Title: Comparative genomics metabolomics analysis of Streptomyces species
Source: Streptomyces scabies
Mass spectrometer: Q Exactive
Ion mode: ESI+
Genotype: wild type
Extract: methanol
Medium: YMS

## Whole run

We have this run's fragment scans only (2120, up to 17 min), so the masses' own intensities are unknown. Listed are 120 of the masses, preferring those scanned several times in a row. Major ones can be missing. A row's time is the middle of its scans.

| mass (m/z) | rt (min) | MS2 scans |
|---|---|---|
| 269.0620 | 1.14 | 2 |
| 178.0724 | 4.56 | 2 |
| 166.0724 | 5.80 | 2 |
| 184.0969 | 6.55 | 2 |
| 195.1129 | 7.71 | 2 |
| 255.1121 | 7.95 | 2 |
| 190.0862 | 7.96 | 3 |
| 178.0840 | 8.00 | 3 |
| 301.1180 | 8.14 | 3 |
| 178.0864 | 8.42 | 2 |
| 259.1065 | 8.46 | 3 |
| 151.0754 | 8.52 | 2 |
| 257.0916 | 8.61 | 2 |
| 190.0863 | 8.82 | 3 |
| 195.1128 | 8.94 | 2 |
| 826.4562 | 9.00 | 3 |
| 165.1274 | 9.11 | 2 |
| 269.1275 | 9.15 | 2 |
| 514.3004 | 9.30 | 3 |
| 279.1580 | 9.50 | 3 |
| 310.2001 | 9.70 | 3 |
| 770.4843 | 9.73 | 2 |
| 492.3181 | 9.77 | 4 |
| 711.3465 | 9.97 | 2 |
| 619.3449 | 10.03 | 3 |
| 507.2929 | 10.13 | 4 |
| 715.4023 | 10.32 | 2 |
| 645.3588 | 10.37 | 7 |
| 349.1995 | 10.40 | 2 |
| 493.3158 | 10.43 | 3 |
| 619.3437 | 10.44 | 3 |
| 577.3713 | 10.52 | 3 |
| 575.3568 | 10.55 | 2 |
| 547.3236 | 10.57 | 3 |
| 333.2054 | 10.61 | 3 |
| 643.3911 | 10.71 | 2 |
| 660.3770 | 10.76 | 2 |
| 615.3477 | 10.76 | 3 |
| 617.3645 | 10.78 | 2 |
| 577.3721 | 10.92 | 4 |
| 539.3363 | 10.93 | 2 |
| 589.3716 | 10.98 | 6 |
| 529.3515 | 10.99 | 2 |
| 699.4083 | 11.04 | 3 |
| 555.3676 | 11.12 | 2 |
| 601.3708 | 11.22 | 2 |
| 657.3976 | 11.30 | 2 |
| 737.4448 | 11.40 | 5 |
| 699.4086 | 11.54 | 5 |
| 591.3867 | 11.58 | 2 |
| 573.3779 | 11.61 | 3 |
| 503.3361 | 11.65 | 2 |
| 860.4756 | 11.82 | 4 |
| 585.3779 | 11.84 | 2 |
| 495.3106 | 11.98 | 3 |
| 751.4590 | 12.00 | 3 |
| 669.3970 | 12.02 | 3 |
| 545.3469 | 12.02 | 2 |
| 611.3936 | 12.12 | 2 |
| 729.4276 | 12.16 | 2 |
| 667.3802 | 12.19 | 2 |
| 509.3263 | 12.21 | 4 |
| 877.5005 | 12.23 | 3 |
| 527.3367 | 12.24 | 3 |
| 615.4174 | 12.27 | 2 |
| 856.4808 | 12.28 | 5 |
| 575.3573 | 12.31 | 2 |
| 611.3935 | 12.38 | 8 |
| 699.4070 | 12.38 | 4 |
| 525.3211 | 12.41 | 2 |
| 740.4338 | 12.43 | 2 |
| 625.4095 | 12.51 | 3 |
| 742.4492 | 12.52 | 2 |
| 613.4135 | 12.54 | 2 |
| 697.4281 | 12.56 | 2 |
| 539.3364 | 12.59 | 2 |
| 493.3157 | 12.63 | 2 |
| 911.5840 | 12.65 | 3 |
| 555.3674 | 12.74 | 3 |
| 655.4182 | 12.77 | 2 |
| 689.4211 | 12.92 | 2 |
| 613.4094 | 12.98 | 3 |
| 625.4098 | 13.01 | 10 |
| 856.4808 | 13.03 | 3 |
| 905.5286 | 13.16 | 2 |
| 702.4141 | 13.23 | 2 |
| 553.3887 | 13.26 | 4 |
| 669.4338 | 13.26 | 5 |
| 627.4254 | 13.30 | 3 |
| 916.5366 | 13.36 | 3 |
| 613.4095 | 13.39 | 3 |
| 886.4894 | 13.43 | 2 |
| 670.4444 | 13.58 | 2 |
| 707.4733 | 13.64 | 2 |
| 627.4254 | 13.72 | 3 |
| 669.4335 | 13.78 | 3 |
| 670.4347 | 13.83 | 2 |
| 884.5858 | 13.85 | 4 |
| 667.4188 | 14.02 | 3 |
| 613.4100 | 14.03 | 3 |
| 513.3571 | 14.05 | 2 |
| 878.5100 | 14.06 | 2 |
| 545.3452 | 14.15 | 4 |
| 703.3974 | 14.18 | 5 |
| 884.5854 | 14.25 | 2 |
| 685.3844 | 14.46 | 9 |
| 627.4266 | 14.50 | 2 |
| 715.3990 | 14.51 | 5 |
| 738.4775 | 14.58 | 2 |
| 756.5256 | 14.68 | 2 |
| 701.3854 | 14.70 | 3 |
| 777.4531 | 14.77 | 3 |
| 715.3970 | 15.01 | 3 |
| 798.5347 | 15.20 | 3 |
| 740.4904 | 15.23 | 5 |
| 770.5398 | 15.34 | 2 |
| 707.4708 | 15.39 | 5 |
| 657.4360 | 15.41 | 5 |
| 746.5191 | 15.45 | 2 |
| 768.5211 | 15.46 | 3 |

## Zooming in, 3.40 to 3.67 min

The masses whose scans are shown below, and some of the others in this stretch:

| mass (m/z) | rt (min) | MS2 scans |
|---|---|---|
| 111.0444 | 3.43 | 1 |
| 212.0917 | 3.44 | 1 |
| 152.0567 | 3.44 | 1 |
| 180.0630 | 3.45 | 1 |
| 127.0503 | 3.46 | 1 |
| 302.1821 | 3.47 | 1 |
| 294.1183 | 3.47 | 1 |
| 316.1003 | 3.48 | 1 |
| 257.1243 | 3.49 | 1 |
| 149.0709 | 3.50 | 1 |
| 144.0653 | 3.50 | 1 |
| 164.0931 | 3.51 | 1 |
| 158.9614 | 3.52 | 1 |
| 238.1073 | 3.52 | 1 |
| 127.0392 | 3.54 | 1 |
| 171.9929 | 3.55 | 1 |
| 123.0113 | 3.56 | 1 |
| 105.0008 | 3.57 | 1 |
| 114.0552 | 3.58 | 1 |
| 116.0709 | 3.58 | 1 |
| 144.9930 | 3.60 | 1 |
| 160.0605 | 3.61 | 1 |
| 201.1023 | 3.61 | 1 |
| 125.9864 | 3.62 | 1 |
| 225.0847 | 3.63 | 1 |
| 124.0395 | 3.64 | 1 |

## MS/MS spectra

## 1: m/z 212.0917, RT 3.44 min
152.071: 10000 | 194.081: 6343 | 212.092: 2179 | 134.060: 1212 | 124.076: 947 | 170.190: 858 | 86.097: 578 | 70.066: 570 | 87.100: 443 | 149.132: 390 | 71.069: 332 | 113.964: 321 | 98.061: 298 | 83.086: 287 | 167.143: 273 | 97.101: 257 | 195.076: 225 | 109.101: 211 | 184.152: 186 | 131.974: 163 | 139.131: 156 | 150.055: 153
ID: C10H14NO4+; most likely C10H13NO4 as [M+H]+. No structure assigned. (p = 0.94).
Candidates for C10H13NO4 [M+H]+, with the chance of each:
- CC(=O)OCc1c(CO)cnc(C)c1O 8%
- CC(=O)OCc1cnc(C)c(O)c1CO (in silico) 3%
- none of these 89%
Peaks:
- m/z 212.092 C10H14NO4+ precursor
- m/z 194.081 C10H12NO3+ (loss of H2O)
- m/z 152.071 C8H10NO2+ (loss of C2H4O2)
- m/z 134.060 C8H8NO+ (loss of C2H6O3)
- m/z 124.076 C7H10NO+ (loss of C3H4O3)
- m/z 70.066 C4H8N+ (loss of C6H6O4)

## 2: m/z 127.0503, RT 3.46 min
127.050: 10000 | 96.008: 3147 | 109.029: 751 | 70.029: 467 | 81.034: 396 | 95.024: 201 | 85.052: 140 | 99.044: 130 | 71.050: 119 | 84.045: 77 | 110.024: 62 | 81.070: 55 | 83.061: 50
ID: [M+H]+ of C5H6N2O2; best candidate, uncertain: 2-hydroxy-3-methylpyrimidin-4-one, Cn1c(=O)cc[nH]c1=O. (p = 0.64).
Candidates for C5H6N2O2 [M+H]+, with the chance of each:
- 2-hydroxy-3-methylpyrimidin-4-one, Cn1c(=O)cc[nH]c1=O 64%
- none of these 36%
Peaks:
- m/z 127.050 C5H7N2O2+ precursor
- m/z 96.008 C4H2NO2+ (loss of CH5N)
- m/z 95.024 C4H3N2O+ (loss of CH4O)
- m/z 70.029 C3H4NO+ (loss of C2H3NO)

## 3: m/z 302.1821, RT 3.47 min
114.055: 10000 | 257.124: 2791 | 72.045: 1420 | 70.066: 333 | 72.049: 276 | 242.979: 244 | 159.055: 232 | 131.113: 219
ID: Mass differences fit C2H7N to 257.124.

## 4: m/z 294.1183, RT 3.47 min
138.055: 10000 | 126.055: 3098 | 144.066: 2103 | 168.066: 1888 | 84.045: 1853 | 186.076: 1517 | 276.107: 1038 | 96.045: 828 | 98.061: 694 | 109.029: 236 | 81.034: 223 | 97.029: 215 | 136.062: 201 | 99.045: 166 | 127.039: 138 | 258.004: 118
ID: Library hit: N-Acetylmuramic Acid; C11H19NO8; [M+H]+; CC(=O)NC1C(O)OC(CO)C(O)C1OC(C)C(=O)O.
Peaks:
- m/z 276.107 C11H18NO7+ (loss of H2O)
- m/z 186.076 C8H12NO4+ (loss of C3H8O4)
- m/z 168.066 C8H10NO3+
- m/z 144.066 C6H10NO3+ (loss of C5H10O5)
- m/z 138.055 C7H8NO2+
- m/z 127.039 C6H7O3+ (loss of C5H13NO5)
- m/z 126.055 C6H8NO2+ (loss of C5H12O6)
- m/z 109.029 C6H5O2+
- m/z 99.045 C5H7O2+ (loss of C6H13NO6)
- m/z 98.061 C5H8NO+ (loss of C6H12O7)
- m/z 97.029 C5H5O2+ (loss of C6H15NO6)
- m/z 96.045 C5H6NO+ (loss of C6H14O7)
- m/z 84.045 C4H6NO+
- m/z 81.034 C5H5O+

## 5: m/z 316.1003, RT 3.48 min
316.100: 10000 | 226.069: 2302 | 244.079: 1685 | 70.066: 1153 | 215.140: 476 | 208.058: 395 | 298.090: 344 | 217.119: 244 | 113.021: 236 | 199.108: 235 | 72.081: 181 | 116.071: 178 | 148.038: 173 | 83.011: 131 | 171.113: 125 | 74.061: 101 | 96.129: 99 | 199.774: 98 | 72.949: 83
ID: Appears at about the same time as scan 4, and together they fit one molecule, C11H19NO8, as [M+H]+ there and [M+Na]+ here. [M+Na]+ of C11H19NO8; probably N-Acetylmuramic Acid, CC(=O)NC1C(O)OC(CO)C(O)C1OC(C)C(=O)O or a near isomer. (p = 0.80).
Candidates for C11H19NO8 [M+Na]+, with the chance of each:
- N-Acetylmuramic Acid, CC(=O)NC1C(O)OC(CO)C(O)C1OC(C)C(=O)O 61%
- CC(=O)NC1C(O)OC(CO)C(O)C1OC(=O)C(C)O 4%
- 2-Acetamido-4-O-(1-carboxyethyl)-2-deoxyglucose, CC(=O)NC1C(O)OC(CO)C(OC(C)C(=O)O)C1O 4%
- none of these 31%
Peaks:
- m/z 316.100 C11H19NNaO8+ precursor
- m/z 298.090 C11H17NNaO7+ (loss of H2O)
- m/z 244.079 C8H15NNaO6+ (loss of C3H4O2)
- m/z 226.069 C8H13NNaO5+ (loss of C3H6O3)
- m/z 208.058 C8H11NNaO4+ (loss of C3H8O4)
- m/z 148.038 C6H7NNaO2+ (loss of C5H12O6)
- m/z 116.071 C5H10NO2+
- m/z 113.021 C3H6NaO3+
- m/z 83.011 C2H4NaO2+
- m/z 72.081 C4H10N+
- m/z 70.066 C4H8N+

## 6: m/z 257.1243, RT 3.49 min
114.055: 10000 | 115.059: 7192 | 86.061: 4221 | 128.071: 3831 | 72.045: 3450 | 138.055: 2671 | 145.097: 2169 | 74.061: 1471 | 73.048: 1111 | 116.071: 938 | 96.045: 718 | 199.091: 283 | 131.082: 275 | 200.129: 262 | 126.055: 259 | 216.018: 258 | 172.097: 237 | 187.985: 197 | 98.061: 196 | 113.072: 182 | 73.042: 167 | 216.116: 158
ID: Ion formula probably C10H17N4O4+. (p = 0.51).
Peaks:
- m/z 145.097 C6H13N2O2+ (loss of C4H4N2O2)
- m/z 138.055 C7H8NO2+ (loss of C3H9N3O2)
- m/z 128.071 C6H10NO2+ (loss of C4H7N3O2)
- m/z 116.071 C5H10NO2+ (loss of C5H7N3O2)
- m/z 114.055 C5H8NO2+ (loss of C5H9N3O2)
- m/z 96.045 C5H6NO+ (loss of C5H11N3O3)
- m/z 86.061 C4H8NO+ (loss of C6H9N3O3)
- m/z 74.061 C3H8NO+ (loss of C7H9N3O3)
- m/z 72.045 C3H6NO+ (loss of C7H11N3O3)

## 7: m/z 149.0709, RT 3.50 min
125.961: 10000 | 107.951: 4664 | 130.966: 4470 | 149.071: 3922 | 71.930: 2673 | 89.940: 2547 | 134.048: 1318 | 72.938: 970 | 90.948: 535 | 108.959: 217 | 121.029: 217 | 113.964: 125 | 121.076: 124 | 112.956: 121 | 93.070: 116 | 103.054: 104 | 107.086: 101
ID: The ion is C8H9N2O+. This scan alone may not settle the call. Much of the strong signal is not assigned to this ion.

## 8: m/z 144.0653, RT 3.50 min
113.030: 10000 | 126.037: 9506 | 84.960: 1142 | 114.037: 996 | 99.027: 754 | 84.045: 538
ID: The ion is C6H10NO3+. This scan alone may not settle the call.

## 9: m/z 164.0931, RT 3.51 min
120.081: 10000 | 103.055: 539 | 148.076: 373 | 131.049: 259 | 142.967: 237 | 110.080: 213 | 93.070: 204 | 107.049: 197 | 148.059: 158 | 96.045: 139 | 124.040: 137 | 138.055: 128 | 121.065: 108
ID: Fragments with one fitting formula: 120.081 C8H10N+, 103.055 C8H7+. Possible markers: 120.081 (phenylalanine immonium).

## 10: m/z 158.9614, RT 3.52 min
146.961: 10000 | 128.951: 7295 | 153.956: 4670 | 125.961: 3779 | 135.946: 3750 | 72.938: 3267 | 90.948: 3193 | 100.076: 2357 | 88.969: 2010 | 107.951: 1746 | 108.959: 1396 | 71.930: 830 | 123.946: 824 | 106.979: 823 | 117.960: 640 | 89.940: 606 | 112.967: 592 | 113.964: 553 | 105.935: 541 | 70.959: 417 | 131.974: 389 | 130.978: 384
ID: Likely salt cluster ion. (p = 0.80)

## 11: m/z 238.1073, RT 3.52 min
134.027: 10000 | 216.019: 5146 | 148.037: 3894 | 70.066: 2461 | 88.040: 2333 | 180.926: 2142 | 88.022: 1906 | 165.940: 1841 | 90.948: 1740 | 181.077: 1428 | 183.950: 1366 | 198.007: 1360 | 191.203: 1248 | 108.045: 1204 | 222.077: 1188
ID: Ion formula probably C12H16NO4+. This scan alone may not settle the call. Much of the strong signal is not assigned to this ion.

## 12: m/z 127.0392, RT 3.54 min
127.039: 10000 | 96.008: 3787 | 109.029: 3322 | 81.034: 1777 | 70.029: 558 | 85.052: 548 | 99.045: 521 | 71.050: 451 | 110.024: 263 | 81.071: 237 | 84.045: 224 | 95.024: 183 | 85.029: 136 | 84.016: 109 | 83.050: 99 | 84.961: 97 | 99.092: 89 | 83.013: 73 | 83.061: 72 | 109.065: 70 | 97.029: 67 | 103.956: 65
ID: Ion formula probably C6H7O3+. (p = 0.88).
Peaks:
- m/z 127.039 C6H7O3+ precursor
- m/z 109.029 C6H5O2+ (loss of H2O)
- m/z 99.045 C5H7O2+ (loss of CO)
- m/z 81.034 C5H5O+ (loss of CH2O2)
- m/z 71.050 C4H7O+ (loss of C2O2)

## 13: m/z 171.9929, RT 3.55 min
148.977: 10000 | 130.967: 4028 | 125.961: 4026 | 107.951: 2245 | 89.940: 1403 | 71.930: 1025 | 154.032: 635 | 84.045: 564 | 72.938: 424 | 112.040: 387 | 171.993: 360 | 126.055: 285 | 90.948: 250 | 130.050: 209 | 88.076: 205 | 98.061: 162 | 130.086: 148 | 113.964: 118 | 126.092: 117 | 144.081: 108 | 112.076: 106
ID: Likely inorganic or metal-containing ion. (p = 0.80)

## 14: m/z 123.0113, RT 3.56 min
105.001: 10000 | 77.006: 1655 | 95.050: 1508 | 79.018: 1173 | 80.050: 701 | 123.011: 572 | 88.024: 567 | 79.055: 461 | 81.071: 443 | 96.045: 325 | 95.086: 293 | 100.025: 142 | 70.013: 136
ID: C3H7O3S+; most likely C3H6O3S as [M+H]+. No structure assigned. (p = 0.97).
Peaks:
- m/z 123.011 C3H7O3S+ precursor
- m/z 105.001 C3H5O2S+ (loss of H2O)
- m/z 77.006 C2H5OS+ (loss of CH2O2)

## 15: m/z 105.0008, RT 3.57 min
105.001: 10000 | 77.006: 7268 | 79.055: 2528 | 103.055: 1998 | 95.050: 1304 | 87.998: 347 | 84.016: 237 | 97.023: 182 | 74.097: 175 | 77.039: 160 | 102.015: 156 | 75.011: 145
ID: Comes out with scan 14, and together they fit one molecule, C3H6O3S, as [M+H]+ there and [M+H-H2O]+ here. So this ion is probably C3H5O2S+.
Peaks:
- m/z 105.001 C3H5O2S+ precursor
- m/z 77.006 C2H5OS+ (loss of CO)

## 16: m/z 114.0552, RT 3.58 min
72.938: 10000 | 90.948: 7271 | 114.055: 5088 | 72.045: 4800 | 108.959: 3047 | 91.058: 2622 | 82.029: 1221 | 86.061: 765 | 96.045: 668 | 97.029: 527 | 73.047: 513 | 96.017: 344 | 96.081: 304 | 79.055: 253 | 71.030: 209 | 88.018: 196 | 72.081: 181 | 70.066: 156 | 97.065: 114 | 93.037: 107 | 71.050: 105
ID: The ion is C5H8NO2+. This scan alone may not settle the call. Much of the strong signal is not assigned to this ion.

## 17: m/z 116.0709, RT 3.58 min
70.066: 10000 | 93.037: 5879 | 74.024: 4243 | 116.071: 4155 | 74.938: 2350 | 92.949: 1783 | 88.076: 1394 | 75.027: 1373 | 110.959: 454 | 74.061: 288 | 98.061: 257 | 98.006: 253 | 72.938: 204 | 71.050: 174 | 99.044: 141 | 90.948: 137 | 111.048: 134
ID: Likely Proline, O=C(O)C1CCCN1 (C5H9NO2, [M+H]+). (p = 0.79).
Candidates for C5H9NO2 [M+H]+, with the chance of each:
- Proline, O=C(O)C1CCCN1 79%
- none of these 21%
Peaks:
- m/z 116.071 C5H10NO2+ precursor
- m/z 88.076 C4H10NO+ (loss of CO)
- m/z 74.024 C2H4NO2+ (loss of C3H6)
- m/z 70.066 C4H8N+ pyrrolinium (proline/pyrrolidine immonium)

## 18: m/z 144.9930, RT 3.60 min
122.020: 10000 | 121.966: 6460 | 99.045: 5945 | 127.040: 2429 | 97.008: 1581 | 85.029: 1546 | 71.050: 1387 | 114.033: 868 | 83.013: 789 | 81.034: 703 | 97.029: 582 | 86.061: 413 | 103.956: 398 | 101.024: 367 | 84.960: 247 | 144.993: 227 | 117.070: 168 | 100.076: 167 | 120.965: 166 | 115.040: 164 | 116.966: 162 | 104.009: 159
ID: Comes out with scan 14, and the two masses fit one molecule, C3H6O3S, as [M+H]+ there and [M+Na]+ here. The ion is then C3H6NaO3S+.

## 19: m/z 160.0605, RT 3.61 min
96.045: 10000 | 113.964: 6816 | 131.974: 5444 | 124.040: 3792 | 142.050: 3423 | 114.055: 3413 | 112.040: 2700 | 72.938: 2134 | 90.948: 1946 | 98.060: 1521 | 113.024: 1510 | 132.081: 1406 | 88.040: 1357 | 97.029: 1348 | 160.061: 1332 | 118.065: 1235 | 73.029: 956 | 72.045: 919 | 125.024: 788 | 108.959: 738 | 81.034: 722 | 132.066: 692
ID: The ion is C6H10NO4+. (p = 1.00).
Peaks:
- m/z 160.061 C6H10NO4+ precursor
- m/z 142.050 C6H8NO3+ (loss of H2O)
- m/z 132.066 C5H10NO3+ (loss of CO)
- m/z 125.024 C6H5O3+ (loss of H2O + NH3)
- m/z 124.040 C6H6NO2+ (loss of 2 H2O)
- m/z 114.055 C5H8NO2+ (loss of CH2O2)
- m/z 113.024 C5H5O3+ (loss of CH5NO)
- m/z 112.040 C5H6NO2+ (loss of CH4O2)
- m/z 98.060 C5H8NO+ (loss of CH2O3)
- m/z 97.029 C5H5O2+ (loss of CH5NO2)
- m/z 96.045 C5H6NO+ (loss of CH2O2 + H2O)
- m/z 88.040 C3H6NO2+ (loss of C3H4O2)
- m/z 81.034 C5H5O+ (loss of CH5NO3)
- m/z 73.029 C3H5O2+ (loss of C3H5NO2)
- m/z 72.045 C3H6NO+ (loss of C3H4O3)

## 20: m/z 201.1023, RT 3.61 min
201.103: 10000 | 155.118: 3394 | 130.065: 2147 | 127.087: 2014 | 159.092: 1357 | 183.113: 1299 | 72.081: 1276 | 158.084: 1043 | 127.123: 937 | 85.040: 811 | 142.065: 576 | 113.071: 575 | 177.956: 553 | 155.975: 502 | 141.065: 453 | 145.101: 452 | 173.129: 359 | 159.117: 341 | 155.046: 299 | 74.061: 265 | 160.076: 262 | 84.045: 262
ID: The ion is C12H13N2O+.

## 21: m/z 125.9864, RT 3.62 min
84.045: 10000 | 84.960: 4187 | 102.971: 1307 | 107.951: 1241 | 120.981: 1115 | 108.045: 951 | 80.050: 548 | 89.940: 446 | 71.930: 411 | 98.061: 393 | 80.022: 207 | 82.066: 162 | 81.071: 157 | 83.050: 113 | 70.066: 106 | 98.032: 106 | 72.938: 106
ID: Likely inorganic or metal-containing ion. This scan alone may not settle the call. (p = 0.78)

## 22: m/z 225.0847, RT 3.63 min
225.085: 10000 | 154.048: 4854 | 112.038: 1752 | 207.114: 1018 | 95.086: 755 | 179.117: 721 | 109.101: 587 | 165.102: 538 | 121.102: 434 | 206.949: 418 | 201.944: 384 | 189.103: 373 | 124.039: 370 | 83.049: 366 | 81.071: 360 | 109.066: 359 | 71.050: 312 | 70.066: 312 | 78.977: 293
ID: C8H14N2NaO4+; most likely C8H14N2O4 as [M+Na]+. No structure assigned. (p = 0.91).
Candidates for C8H14N2O4 [M+Na]+, with the chance of each:
- Hydroxyprolyl-Alanine, CC(NC(=O)C1CC(O)CN1)C(=O)O 11%
- 2-[[(2S)-2-acetamidopropanoyl]amino]propanoic acid, CC(=O)NC(C)C(=O)NC(C)C(=O)O 11%
- none of these 78%
Peaks:
- m/z 225.085 C8H14N2NaO4+ precursor
- m/z 154.048 C5H9NNaO3+ (loss of C3H5NO)
- m/z 124.039 C6H6NO2+
- m/z 112.038 C3H7NNaO2+ (loss of C5H7NO2)
- m/z 109.101 C8H13+ (loss of HN2NaO4)
- m/z 109.066 C7H9O+ (loss of CH5N2NaO3)
- m/z 95.086 C7H11+ (loss of CH3N2NaO4)
- m/z 83.049 C5H7O+ (loss of C3H7N2NaO3)
- m/z 81.071 C6H9+ (loss of C2H5N2NaO4)
- m/z 70.066 C4H8N+ (loss of C4H6NNaO4)

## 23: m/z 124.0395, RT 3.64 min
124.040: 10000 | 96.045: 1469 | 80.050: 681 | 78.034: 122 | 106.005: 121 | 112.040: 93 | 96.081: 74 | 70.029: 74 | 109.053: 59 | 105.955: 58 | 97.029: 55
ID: [M+H]+ of C6H5NO2; probably nicotinic acid, O=C(O)c1cccnc1 or a near isomer. (p = 0.73).
Candidates for C6H5NO2 [M+H]+, with the chance of each:
- nicotinic acid, O=C(O)c1cccnc1 23%
- Isonicotinic acid, O=C(O)c1ccncc1 7%
- 1,4-dihydrofuro[3,4-b]pyrrol-6-one, O=C1OCc2cc[nH]c21 3%
- none of these 67%
Peaks:
- m/z 124.040 C6H6NO2+ precursor
- m/z 96.045 C5H6NO+ (loss of CO)
- m/z 80.050 C5H6N+ (loss of CO2)
- m/z 78.034 C5H4N+ (loss of CH2O2)
- m/z 70.029 C3H4NO+ (loss of C3H2O)

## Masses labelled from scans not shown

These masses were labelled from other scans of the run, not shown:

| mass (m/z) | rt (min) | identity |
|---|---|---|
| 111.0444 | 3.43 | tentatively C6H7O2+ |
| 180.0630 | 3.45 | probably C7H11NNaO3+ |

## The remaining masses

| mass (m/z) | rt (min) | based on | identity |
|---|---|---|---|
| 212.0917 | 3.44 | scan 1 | probably C10H13NO4 [M+H]+ |
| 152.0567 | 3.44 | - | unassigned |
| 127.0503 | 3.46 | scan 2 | tentatively 2-hydroxy-3-methylpyrimidin-4-one, C5H6N2O2 [M+H]+ |
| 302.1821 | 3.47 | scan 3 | unassigned |
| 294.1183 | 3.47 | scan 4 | putatively N-Acetylmuramic Acid, C11H19NO8 [M+H]+ |
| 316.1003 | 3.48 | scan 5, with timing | probably [M+Na]+ of the molecule that gives 294.1183 (putatively N-Acetylmuramic Acid) |
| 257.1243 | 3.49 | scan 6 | tentatively C10H17N4O4+ |
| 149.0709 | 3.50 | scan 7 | probably C8H9N2O+ (the spectrum may be mixed) |
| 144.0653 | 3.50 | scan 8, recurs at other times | probably C6H10NO3+ (perhaps background, or a peak's tail) |
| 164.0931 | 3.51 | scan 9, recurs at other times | unassigned (perhaps background, or a peak's tail) |
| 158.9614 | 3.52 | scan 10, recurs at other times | probably a salt cluster ion (perhaps background, or a peak's tail) |
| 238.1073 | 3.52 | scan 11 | tentatively C12H16NO4+ (the spectrum may be mixed) |
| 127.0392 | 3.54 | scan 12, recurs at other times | tentatively C6H7O3+ (perhaps background, or a peak's tail) |
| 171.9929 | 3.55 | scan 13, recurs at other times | probably an inorganic or metal-containing ion (perhaps background, or a peak's tail) |
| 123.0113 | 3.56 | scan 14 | probably C3H6O3S [M+H]+ |
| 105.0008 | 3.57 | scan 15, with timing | probably [M+H-H2O]+ of the molecule that gives 123.0113 (C3H6O3S) |
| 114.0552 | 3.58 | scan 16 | probably C5H8NO2+ (the spectrum may be mixed) |
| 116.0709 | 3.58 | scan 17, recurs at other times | likely Proline, C5H9NO2 [M+H]+ (perhaps background, or a peak's tail) |
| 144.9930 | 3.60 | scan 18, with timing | probably [M+Na]+ of the molecule that gives 123.0113 (C3H6O3S) |
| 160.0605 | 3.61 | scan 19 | C6H10NO4+ |
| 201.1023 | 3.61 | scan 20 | probably C12H13N2O+ |
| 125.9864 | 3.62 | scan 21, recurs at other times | probably an inorganic or metal-containing ion (perhaps background, or a peak's tail) |
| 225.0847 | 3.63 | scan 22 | probably C8H14N2O4 [M+Na]+ |
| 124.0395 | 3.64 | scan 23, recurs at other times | likely nicotinic acid or an isomer, C6H5NO2 [M+H]+ (perhaps background, or a peak's tail) |

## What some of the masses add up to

- At 3.47 min, 2 masses probably come from one molecule, putatively N-Acetylmuramic Acid (C11H19NO8): 294.1183 [M+H]+ and 316.1003 [M+Na]+.
- At 3.56 min, 3 masses probably come from one molecule, C3H6O3S: 123.0113 [M+H]+, 144.9930 [M+Na]+ and 105.0008 [M+H-H2O]+.